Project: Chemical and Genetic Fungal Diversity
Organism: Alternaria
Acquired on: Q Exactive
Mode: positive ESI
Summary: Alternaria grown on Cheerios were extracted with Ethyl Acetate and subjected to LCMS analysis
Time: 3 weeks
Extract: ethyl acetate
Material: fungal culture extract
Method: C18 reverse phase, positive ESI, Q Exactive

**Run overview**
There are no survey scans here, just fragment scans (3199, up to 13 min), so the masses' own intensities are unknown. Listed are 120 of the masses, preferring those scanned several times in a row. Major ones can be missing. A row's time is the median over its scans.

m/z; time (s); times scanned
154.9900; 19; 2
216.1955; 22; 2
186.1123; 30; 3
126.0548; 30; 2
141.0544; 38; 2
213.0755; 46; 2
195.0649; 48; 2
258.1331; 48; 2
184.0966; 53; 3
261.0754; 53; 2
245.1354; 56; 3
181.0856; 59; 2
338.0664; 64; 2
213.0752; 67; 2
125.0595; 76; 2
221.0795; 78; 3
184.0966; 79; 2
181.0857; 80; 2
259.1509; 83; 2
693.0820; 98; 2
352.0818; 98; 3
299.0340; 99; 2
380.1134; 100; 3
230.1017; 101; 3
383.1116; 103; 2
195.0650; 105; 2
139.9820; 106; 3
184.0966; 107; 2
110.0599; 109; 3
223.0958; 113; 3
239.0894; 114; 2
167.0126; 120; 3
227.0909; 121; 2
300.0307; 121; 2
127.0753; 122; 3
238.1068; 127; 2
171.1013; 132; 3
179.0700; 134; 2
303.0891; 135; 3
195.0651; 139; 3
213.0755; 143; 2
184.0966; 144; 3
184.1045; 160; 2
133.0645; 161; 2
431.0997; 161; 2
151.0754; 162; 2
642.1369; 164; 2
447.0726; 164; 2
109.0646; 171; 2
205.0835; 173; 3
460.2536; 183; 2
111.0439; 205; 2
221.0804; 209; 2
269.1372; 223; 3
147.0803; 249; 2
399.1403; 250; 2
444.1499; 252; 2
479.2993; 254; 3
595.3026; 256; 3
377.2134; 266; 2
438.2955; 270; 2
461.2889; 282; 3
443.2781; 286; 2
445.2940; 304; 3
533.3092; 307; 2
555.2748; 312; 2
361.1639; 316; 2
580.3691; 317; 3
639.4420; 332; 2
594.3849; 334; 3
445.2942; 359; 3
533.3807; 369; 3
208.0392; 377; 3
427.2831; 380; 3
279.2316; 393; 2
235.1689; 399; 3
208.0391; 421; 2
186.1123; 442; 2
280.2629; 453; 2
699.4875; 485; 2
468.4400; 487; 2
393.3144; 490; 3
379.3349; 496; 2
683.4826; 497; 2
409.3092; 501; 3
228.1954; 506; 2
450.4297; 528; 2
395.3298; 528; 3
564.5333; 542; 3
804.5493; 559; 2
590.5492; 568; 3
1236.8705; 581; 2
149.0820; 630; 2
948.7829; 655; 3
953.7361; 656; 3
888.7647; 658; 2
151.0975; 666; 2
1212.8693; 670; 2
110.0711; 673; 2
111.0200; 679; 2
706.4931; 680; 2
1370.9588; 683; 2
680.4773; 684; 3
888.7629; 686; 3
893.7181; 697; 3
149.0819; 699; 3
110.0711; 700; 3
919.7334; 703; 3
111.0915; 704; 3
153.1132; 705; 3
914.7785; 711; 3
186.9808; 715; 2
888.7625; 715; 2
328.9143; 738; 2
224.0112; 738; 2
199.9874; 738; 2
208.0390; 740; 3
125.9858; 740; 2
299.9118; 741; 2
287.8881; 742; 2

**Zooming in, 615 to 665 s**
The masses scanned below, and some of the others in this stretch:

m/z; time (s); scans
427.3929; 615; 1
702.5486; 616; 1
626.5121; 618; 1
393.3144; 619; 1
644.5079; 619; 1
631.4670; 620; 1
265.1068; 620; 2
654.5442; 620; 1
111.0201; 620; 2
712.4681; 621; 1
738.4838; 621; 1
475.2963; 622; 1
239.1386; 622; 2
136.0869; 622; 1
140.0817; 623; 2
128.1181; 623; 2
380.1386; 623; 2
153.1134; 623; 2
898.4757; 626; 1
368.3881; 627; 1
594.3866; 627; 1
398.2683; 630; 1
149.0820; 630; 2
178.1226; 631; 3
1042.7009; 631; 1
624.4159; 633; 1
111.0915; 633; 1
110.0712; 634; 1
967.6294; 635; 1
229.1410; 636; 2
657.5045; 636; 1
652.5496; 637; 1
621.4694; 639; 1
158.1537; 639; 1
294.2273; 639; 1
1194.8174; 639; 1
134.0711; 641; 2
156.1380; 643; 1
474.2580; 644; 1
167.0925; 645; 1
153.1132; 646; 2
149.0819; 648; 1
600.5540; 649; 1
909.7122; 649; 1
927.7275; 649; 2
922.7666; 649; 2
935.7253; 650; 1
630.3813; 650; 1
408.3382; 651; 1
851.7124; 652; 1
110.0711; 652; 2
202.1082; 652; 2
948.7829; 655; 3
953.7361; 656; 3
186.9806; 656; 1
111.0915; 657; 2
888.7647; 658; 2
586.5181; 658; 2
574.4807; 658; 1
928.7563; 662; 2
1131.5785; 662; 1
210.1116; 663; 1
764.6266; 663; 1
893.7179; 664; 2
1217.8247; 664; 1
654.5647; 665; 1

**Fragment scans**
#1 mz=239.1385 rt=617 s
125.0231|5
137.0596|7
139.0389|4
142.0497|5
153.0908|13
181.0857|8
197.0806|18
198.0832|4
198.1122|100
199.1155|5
Ion formula probably C12H19N2O3+.
Annotated peaks:
125.0231 C6H5O3+
137.0596 C8H9O2+
139.0389 C7H7O3+
142.0497 C6H8NO3+
153.0908 C9H13O2+
181.0857 C10H13O3+
198.1122 C10H16NO3+

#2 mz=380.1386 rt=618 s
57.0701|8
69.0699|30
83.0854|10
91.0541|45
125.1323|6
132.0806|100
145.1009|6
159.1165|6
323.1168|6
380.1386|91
[M+H]+ of C24H17N3O2; probably Benzomalvin B, CN1C(=O)c2ccccc2-n2c(nc3ccccc3c2=O)C1=Cc1ccccc1 or a near isomer. Class: Pyrimidodiazepines.
Chance of each structure for C24H17N3O2 [M+H]+:
0.30 Benzomalvin B, CN1C(=O)c2ccccc2-n2c(nc3ccccc3c2=O)C1=Cc1ccccc1
0.70 something else
Annotated peaks:
91.0541 C7H7+
132.0806 C9H10N+
323.1168 C22H15N2O+
380.1386 C24H18N3O2+ (precursor)

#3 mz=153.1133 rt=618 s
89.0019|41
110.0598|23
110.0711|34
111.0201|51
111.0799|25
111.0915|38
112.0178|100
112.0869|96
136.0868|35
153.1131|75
Composition C7H13N4+; not identified further.
Annotated peaks:
110.0711 C5H8N3+
111.0915 C6H11N2+
112.0869 C5H10N3+
136.0868 C7H10N3+
153.1131 C7H13N4+ (precursor)

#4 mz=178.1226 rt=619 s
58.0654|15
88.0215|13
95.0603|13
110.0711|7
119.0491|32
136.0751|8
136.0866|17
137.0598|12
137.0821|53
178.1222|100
Composition C11H16NO+; not identified further.

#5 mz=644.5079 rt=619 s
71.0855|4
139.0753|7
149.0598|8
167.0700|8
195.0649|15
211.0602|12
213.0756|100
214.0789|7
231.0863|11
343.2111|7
C36H70NO8+; most likely C36H66O8 as [M+NH4]+. No structure assigned.
Annotated peaks:
71.0855 C5H11+
139.0753 C8H11O2+
149.0598 C9H9O2+
167.0700 C9H11O3+
195.0649 C10H11O4+
211.0602 C10H11O5+
213.0756 C10H13O5+
231.0863 C10H15O6+
343.2111 C18H31O6+

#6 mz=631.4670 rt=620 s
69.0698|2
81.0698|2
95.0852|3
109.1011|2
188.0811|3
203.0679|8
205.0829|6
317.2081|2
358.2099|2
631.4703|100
Small ions: 109.1011 C8H13+, 95.0852 C7H11+, 81.0698 C6H9+, 69.0698 C5H9+.

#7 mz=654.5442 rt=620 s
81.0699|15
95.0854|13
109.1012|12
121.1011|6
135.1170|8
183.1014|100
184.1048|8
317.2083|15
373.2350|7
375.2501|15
Small ions: 135.1170 C10H15+, 121.1011 C9H13+, 109.1012 C8H13+, 95.0854 C7H11+, 81.0699 C6H9+.

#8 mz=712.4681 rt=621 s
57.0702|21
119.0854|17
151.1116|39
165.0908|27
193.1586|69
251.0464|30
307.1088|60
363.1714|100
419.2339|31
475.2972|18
Small ions: 151.1116 C10H15O+, 119.0854 C9H11+, 57.0702 C4H9+. Tentative formulas, best first: C42H67NO6P+ 0.32.

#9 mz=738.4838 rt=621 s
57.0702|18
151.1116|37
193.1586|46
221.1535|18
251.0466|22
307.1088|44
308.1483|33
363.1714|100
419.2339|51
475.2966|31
Small ions: 151.1116 C10H15O+, 57.0702 C4H9+.

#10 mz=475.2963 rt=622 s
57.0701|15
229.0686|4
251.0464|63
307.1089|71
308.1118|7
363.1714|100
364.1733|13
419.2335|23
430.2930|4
C28H44O4P+; most likely C28H43O4P as [M+H]+. No structure assigned. Class: Organic phosphoric acids and derivatives.
Annotated peaks:
57.0701 C4H9+
251.0464 C12H12O4P+
307.1089 C16H20O4P+
363.1714 C20H28O4P+
419.2335 C24H36O4P+

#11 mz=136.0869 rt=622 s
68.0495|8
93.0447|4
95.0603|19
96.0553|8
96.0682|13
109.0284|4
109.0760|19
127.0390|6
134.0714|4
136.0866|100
Composition C7H10N3+; not identified further.
Annotated peaks:
68.0495 C4H6N+
93.0447 C5H5N2+
95.0603 C5H7N2+
96.0553 C4H6N3+
109.0760 C6H9N2+
136.0866 C7H10N3+ (precursor)

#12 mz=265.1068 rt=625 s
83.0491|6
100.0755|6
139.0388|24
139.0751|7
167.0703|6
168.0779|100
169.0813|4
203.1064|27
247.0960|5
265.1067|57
[M+H]+ of C14H16O5; a weak lead is COc1cc(C(C)C2OC(=O)C=C2C)oc(=O)c1C or something close to it. Class: Pyrans.
Chance of each structure for C14H16O5 [M+H]+:
0.39 COc1cc(C(C)C2OC(=O)C=C2C)oc(=O)c1C
0.03 COc1cc(=O)oc(C(C)C2OC(=O)C=C2C)c1C (in silico)
0.58 something else
Annotated peaks:
83.0491 C5H7O+
139.0388 C7H7O3+
139.0751 C8H11O2+
167.0703 C9H11O3+
168.0779 C9H12O3+•
203.1064 C13H15O2+
247.0960 C14H15O4+
265.1067 C14H17O5+ (precursor)

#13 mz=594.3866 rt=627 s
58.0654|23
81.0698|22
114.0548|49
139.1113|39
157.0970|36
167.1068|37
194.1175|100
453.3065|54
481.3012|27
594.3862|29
Composition C30H52N5O7+; not identified further.
Annotated peaks:
58.0654 C3H8N+
81.0698 C6H9+
114.0548 C5H8NO2+
139.1113 C9H15O+
157.0970 C7H13N2O2+
167.1068 C10H15O2+
194.1175 C11H16NO2+
453.3065 C23H41N4O5+
481.3012 C24H41N4O6+
594.3862 C30H52N5O7+ (precursor)

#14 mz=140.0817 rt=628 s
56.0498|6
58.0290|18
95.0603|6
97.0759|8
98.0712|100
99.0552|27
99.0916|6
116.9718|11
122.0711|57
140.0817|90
Composition C6H10N3O+; not identified further.
Annotated peaks:
56.0498 C3H6N+
58.0290 C2H4NO+
95.0603 C5H7N2+
97.0759 C5H9N2+
98.0712 C4H8N3+
99.0552 C4H7N2O+
122.0711 C6H8N3+
140.0817 C6H10N3O+ (precursor)

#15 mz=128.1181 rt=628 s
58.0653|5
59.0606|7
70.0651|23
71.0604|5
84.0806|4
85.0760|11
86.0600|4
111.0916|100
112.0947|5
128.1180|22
Composition C6H14N3+; not identified further.
Chance of each structure for C6H13N3 [M+H]+:
0.10 2-(2-methyl-4,5-dihydroimidazol-1-yl)ethanamine, CC1=NCCN1CCN
0.90 something else
Annotated peaks:
58.0653 C3H8N+
59.0606 C2H7N2+
70.0651 C4H8N+
71.0604 C3H7N2+
85.0760 C4H9N2+
111.0916 C6H11N2+
128.1180 C6H14N3+ (precursor)

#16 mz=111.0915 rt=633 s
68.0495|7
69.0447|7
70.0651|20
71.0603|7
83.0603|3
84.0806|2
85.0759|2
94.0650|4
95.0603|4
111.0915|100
Composition C6H11N2+; not identified further.
Annotated peaks:
68.0495 C4H6N+
69.0447 C3H5N2+
70.0651 C4H8N+
71.0603 C3H7N2+
83.0603 C4H7N2+
84.0806 C5H10N+
85.0759 C4H9N2+
94.0650 C6H8N+
95.0603 C5H7N2+
111.0915 C6H11N2+ (precursor)

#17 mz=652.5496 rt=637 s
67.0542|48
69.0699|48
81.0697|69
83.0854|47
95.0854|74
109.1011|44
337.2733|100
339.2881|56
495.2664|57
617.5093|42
Composition C39H74NO6+; not identified further. Class: Glycerolipids.
Annotated peaks:
67.0542 C5H7+
69.0699 C5H9+
81.0697 C6H9+
83.0854 C6H11+
95.0854 C7H11+
109.1011 C8H13+
337.2733 C21H37O3+
339.2881 C21H39O3+

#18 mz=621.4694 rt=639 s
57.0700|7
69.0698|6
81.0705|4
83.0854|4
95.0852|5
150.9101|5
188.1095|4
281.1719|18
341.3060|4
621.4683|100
Small ions: 95.0852 C7H11+, 83.0854 C6H11+, 69.0698 C5H9+, 57.0700 C4H9+.

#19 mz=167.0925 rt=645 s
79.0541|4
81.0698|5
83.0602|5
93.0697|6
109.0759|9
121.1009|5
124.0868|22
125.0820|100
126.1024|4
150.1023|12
C7H11N4O+; most likely C7H10N4O as [M+H]+. No structure assigned. Class: Organonitrogen compounds.
Chance of each structure for C7H10N4O [M+H]+:
0.06 CC(=O)Nc1nc(C)nc(C)n1 (in silico)
0.05 CC(=O)Nc1nnc(C)c(C)n1 (in silico)
0.04 N-[6-(methylamino)pyrimidin-4-yl]acetamide, CNc1cc(NC(C)=O)ncn1
0.85 something else
Annotated peaks:
83.0602 C4H7N2+
109.0759 C6H9N2+
124.0868 C6H10N3+
125.0820 C5H9N4+

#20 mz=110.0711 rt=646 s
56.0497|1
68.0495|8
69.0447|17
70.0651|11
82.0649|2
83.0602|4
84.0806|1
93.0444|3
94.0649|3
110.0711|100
Composition C5H8N3+; not identified further.
Annotated peaks:
56.0497 C3H6N+
68.0495 C4H6N+
69.0447 C3H5N2+
70.0651 C4H8N+
83.0602 C4H7N2+
93.0444 C5H5N2+
110.0711 C5H8N3+ (precursor)

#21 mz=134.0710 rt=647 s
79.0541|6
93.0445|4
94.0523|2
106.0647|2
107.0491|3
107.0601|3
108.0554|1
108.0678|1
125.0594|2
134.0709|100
Composition C7H8N3+; not identified further.
Annotated peaks:
79.0541 C6H7+
93.0445 C5H5N2+
94.0523 C5H6N2+•
107.0601 C6H7N2+
108.0678 C6H8N2+•
134.0709 C7H8N3+ (precursor)

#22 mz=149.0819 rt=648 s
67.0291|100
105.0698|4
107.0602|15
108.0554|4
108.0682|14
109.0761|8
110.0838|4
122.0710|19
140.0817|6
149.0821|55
Composition C7H9N4+; not identified further.
Annotated peaks:
67.0291 C3H3N2+
107.0602 C6H7N2+
108.0554 C5H6N3+
108.0682 C6H8N2+•
109.0761 C6H9N2+
122.0710 C6H8N3+
149.0821 C7H9N4+ (precursor)

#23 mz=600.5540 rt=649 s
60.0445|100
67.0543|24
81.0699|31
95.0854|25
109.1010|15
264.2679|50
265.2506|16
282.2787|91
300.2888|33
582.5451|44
Composition C36H74NO5+; not identified further.
Annotated peaks:
60.0445 C2H6NO+
67.0543 C5H7+
81.0699 C6H9+
95.0854 C7H11+
109.1010 C8H13+
264.2679 C18H34N+
282.2787 C18H36NO+
300.2888 C18H38NO2+
582.5451 C36H72NO4+

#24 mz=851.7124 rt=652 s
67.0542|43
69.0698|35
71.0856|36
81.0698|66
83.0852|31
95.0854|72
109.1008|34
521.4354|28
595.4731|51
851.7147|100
Ion formula probably C55H95O6+. A better scan would help confirm this.
Annotated peaks:
67.0542 C5H7+
69.0698 C5H9+
71.0856 C5H11+
81.0698 C6H9+
83.0852 C6H11+
95.0854 C7H11+
109.1008 C8H13+
521.4354 C36H57O2+
595.4731 C39H63O4+
851.7147 C55H95O6+ (precursor)

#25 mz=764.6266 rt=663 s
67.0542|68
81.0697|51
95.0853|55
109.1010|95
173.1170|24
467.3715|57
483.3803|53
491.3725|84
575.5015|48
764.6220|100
Small ions: 173.1170 C9H17O3+, 109.1010 C8H13+, 95.0853 C7H11+, 81.0697 C6H9+, 67.0542 C5H7+.

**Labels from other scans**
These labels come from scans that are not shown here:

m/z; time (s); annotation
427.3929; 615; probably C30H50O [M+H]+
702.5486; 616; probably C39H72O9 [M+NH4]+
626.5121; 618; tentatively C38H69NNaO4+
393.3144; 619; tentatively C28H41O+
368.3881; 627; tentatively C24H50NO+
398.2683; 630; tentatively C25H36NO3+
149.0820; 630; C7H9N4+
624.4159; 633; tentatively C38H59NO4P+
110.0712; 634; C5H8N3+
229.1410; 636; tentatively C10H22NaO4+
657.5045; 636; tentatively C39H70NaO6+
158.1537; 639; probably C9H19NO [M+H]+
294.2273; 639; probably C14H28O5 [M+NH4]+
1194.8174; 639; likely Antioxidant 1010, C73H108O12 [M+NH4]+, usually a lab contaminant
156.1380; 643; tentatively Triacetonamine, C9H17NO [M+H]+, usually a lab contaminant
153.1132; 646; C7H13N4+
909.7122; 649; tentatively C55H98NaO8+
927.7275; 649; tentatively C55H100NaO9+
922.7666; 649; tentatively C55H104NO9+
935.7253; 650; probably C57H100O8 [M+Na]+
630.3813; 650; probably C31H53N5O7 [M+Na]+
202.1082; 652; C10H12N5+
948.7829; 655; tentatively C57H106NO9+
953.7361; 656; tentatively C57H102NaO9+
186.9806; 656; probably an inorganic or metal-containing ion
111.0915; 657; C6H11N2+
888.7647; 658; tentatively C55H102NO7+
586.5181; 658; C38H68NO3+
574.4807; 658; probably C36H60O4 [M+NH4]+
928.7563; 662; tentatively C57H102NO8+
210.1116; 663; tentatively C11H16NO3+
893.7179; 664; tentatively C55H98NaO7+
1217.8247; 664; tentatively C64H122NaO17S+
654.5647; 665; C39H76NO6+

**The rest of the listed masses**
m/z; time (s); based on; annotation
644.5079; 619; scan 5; probably C36H66O8 [M+NH4]+
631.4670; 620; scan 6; unknown
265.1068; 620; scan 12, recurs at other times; tentatively COc1cc(C(C)C2OC(=O)C=C2C)oc(=O)c1C or an isomer, C14H16O5 [M+H]+ (perhaps background, or a peak's tail)
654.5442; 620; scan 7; unknown
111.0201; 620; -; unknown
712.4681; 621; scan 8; unknown
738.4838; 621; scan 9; unknown
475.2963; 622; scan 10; probably C28H43O4P [M+H]+
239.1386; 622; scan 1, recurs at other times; tentatively C12H19N2O3+ (perhaps background, or a peak's tail)
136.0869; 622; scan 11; C7H10N3+
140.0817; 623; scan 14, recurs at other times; C6H10N3O+ (perhaps background, or a peak's tail)
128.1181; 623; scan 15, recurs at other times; C6H14N3+ (perhaps background, or a peak's tail)
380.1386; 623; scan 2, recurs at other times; likely Benzomalvin B or an isomer, C24H17N3O2 [M+H]+ (perhaps background, or a peak's tail)
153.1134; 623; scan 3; C7H13N4+
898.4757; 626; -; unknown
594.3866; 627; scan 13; C30H52N5O7+
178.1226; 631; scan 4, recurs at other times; probably C11H16NO+ (perhaps background, or a peak's tail)
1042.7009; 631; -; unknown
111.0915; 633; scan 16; C6H11N2+
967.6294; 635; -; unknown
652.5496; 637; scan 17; C39H74NO6+
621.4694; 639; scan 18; unknown
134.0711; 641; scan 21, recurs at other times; C7H8N3+ (perhaps background, or a peak's tail)
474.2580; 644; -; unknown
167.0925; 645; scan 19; probably C7H10N4O [M+H]+
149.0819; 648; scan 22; C7H9N4+
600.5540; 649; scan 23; C36H74NO5+
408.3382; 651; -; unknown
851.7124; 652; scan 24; tentatively C55H95O6+
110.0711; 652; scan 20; C5H8N3+
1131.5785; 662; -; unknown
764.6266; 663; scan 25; unknown